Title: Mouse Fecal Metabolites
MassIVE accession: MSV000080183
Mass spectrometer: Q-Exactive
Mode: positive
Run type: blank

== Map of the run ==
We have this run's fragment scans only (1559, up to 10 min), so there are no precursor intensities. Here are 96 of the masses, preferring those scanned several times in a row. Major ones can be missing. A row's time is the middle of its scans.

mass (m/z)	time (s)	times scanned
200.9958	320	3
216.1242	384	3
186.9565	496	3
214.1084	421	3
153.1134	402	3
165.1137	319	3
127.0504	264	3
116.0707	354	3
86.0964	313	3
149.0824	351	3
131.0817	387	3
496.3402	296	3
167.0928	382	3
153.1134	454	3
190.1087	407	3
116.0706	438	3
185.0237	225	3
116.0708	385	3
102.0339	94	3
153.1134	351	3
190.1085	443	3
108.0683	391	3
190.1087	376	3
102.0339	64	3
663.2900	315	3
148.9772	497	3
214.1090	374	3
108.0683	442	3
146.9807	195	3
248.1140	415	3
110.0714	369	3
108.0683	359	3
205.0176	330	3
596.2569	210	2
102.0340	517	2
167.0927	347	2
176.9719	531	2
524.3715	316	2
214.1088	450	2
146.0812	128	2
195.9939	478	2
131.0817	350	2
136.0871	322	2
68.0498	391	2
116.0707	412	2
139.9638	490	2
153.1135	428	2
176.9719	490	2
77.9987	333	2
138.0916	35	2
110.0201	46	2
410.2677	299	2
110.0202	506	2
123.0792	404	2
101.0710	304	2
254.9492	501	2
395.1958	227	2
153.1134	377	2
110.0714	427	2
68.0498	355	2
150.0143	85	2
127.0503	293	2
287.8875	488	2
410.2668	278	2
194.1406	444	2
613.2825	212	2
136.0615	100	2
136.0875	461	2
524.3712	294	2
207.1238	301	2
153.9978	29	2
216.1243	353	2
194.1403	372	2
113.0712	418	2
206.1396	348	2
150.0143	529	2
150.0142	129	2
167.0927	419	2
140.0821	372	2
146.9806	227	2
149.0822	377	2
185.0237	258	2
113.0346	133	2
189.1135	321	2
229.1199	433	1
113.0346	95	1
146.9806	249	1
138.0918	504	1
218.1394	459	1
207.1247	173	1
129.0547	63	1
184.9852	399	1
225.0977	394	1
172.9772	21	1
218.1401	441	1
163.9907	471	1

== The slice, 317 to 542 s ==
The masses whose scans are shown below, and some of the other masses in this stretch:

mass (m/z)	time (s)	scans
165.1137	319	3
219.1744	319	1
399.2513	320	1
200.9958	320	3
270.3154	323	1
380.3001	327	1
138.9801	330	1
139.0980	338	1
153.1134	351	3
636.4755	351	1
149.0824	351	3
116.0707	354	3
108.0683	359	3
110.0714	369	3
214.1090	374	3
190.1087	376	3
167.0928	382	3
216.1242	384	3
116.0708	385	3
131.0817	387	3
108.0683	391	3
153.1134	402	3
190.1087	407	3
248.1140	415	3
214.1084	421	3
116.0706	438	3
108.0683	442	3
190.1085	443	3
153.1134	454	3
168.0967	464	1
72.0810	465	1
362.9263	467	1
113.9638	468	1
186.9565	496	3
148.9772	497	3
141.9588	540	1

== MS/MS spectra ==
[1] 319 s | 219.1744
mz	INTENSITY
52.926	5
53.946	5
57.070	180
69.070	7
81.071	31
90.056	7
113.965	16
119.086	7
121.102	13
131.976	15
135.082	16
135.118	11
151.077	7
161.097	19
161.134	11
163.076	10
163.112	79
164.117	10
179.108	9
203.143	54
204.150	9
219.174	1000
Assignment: Ion formula C15H23O+; adduct and structure open.
Chance of each structure:
- C=C1C=C(C(C)(C)C)C(=O)C(C(C)(C)C)=C1 as [M+H]+ (0.16)
- 3,5-Di-tert-butyl-4-hydroxybenzyl alcohol, CC(C)(C)c1cc(CO)cc(C(C)(C)C)c1O as [M+H-H2O]+ (0.11)
- 3,5-Di-tert-butylbenzaldehyde, CC(C)(C)c1cc(C=O)cc(C(C)(C)C)c1 as [M+H]+ (0.09)
- none of these (0.64)
Peak assignments:
- 57.070: C4H9+
- 69.070: C5H9+
- 81.071: C6H9+
- 119.086: C9H11+
- 121.102: C9H13+ (loss of C6H10O)
- 135.118: C10H15+ (loss of C5H8O)
- 161.097: C11H13O+ (loss of C4H10)
- 161.134: C12H17+ (loss of C3H6O)
- 163.112: C11H15O+ (loss of C4H8)
- 203.143: C14H19O+ (loss of CH4)
- 219.174: precursor

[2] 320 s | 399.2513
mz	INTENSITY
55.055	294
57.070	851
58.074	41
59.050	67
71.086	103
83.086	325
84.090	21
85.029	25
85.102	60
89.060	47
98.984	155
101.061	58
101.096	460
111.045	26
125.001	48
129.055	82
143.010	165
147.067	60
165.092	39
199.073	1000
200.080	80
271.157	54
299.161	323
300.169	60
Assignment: C18H39O7P, seen as [M+H]+; assigned to Tri(butoxyethyl)phosphate, CCCCOCCOP(=O)(OCCOCCCC)OCCOCCCC. Class: Organic phosphoric acids and derivatives.
Chance of each structure for C18H39O7P [M+H]+:
- Tri(butoxyethyl)phosphate, CCCCOCCOP(=O)(OCCOCCCC)OCCOCCCC (0.95)
- none of these (0.05)
Peak assignments:
- 55.055: C4H7+
- 57.070: C4H9+ from *CCCC
- 59.050: C3H7O+
- 71.086: C5H11+
- 83.086: C6H11+
- 85.102: C6H13+
- 89.060: C4H9O2+
- 98.984: H4O4P+
- 101.061: C5H9O2+
- 101.096: C6H13O+ from *CCOCCCC
- 125.001: C2H6O4P+
- 129.055: C6H9O3+
- 143.010: C2H8O5P+
- 199.073: C6H16O5P+
- 299.161: C12H28O6P+ from *OP(=O)(OCCOCCCC)OCCOCCCC

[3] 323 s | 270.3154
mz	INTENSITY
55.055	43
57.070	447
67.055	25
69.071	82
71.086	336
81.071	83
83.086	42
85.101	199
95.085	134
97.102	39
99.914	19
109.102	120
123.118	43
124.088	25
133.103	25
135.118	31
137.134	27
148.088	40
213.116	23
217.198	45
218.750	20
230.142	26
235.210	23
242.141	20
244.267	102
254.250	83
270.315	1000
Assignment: Ion formula C18H40N+; adduct and structure open. Class: Organonitrogen compounds. This scan alone may not settle the call.
Peak assignments:
- 55.055: C4H7+
- 57.070: C4H9+
- 69.071: C5H9+
- 71.086: C5H11+
- 83.086: C6H11+
- 85.101: C6H13+
- 97.102: C7H13+
- 270.315: precursor

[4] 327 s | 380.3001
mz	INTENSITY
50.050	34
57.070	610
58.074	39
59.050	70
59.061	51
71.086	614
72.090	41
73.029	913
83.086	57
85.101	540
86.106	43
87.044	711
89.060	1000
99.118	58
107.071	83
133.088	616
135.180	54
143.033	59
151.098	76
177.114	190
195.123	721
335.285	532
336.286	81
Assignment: Ion formula C19H42NO6+; adduct and structure open. Class: Carboxylic acids and derivatives.
Peak assignments:
- 57.070: C4H9+
- 59.050: C3H7O+
- 71.086: C5H11+
- 73.029: C3H5O2+
- 83.086: C6H11+
- 85.101: C6H13+
- 87.044: C4H7O2+
- 89.060: C4H9O2+
- 99.118: C7H15+
- 107.071: C4H11O3+
- 143.033: C6H7O4+
- 195.123: C8H19O5+

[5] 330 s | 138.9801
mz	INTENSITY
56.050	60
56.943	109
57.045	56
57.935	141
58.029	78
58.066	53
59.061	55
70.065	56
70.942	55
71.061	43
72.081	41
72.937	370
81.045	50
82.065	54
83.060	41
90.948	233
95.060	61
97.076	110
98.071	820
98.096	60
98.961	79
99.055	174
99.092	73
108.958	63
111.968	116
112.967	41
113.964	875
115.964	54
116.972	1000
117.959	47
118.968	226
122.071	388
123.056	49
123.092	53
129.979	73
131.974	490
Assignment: Neutral losses: HCN to 111.968. Formula: undetermined. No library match.

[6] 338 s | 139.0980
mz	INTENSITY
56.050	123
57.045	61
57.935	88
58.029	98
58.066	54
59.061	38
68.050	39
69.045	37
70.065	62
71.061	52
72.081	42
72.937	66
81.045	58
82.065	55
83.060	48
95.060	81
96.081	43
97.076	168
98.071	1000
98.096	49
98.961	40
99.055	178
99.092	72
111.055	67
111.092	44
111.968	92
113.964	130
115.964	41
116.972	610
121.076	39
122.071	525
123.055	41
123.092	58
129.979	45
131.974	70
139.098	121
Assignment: Ion formula C6H11N4+; adduct and structure open.
Peak assignments:
- 56.050: C3H6N+ (loss of C3H5N3)
- 57.045: C2H5N2+ (loss of C4H6N2)
- 58.066: C3H8N+ (loss of C3H3N3)
- 70.065: C4H8N+ (loss of C2H3N3)
- 71.061: C3H7N2+ (loss of C3H4N2)
- 72.081: C4H10N+ (loss of C2HN3)
- 81.045: C4H5N2+ (loss of C2H6N2)
- 82.065: C5H8N+ (loss of CH3N3)
- 83.060: C4H7N2+ (loss of C2H4N2)
- 95.060: C5H7N2+ (loss of CH4N2)
- 97.076: C5H9N2+ (loss of CH2N2)
- 98.071: C4H8N3+ (loss of C2H3N)
- 99.092: C5H11N2+ (loss of CN2)
- 122.071: C6H8N3+ (loss of NH3)
- 139.098: precursor

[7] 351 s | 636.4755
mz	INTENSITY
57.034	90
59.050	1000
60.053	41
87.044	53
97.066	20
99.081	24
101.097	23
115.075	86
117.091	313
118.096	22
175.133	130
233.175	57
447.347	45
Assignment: Fragments with one fitting formula: 87.044 C4H7O2+, 59.050 C3H7O+, 57.034 C3H5O+. Ranked ion formulas (unconfirmed): C37H67NO5P+, score 0.19. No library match.

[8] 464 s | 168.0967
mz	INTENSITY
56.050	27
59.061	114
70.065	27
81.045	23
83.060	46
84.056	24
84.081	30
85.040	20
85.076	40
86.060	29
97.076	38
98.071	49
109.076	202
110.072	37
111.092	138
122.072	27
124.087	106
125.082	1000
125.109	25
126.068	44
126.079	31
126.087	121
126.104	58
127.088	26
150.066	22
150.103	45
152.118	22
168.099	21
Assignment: Ion C7H11N4O+, likely [M+H]+ of C7H10N4O; structure open. Class: Organonitrogen compounds. The selected precursor is its M+1 isotope peak.

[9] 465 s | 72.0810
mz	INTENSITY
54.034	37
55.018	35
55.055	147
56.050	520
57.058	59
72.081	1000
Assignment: Ion C4H10N+, likely [M+H]+ of C4H9N; structure open.
Chance of each structure for C4H9N [M+H]+:
- Pyrrolidine, C1CCNC1 (0.43)
- 3-Buten-1-amine, C=CCCN (0.08)
- cyclopropyl(methanidyl)azanium, [CH2-][NH2+]C1CC1 (0.03)
- none of these (0.46)
Peak assignments:
- 55.055: C4H7+ (loss of NH3)
- 56.050: C3H6N+ (loss of CH4)
- 72.081: precursor

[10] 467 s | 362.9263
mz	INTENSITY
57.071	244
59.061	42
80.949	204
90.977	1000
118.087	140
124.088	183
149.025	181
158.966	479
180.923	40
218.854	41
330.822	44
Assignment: Likely salt cluster ion.

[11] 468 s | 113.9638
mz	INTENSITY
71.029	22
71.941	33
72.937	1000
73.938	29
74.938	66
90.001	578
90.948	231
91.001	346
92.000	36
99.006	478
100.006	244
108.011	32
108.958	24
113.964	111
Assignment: Likely iron adduct ion: FeC2H4NO+. This scan alone may not settle the call.

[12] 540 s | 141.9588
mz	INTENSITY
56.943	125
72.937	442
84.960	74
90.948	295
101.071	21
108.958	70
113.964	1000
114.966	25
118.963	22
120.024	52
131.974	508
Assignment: Likely inorganic or metal-containing ion.

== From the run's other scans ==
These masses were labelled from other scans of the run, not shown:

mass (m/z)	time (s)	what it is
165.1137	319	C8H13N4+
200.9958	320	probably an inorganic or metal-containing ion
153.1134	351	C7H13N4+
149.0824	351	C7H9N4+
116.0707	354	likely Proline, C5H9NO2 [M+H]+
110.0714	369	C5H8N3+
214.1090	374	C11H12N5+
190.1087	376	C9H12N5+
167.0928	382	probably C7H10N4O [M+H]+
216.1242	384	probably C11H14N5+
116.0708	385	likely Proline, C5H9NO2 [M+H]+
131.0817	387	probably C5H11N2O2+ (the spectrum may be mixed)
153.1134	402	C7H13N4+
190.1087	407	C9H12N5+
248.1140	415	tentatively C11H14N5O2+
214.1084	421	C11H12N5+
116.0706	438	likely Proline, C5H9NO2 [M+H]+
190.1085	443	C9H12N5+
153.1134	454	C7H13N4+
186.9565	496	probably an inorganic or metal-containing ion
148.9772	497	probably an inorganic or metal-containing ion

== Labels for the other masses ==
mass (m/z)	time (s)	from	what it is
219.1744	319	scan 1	C15H23O+
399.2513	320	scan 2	Tri(butoxyethyl)phosphate, C18H39O7P [M+H]+, usually a lab contaminant
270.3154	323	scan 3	probably C18H40N+
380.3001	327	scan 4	C19H42NO6+
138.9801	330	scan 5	unknown
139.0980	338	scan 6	C6H11N4+
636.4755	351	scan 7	unknown
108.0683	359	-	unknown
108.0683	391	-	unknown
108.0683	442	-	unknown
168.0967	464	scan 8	perhaps an isotope peak of C7H11N4O+
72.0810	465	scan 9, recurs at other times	probably C4H9N [M+H]+ (perhaps background, or a peak's tail)
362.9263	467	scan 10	probably a salt cluster ion
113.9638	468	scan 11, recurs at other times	probably an iron adduct ion (perhaps background, or a peak's tail)
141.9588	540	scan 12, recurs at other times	probably an inorganic or metal-containing ion (perhaps background, or a peak's tail)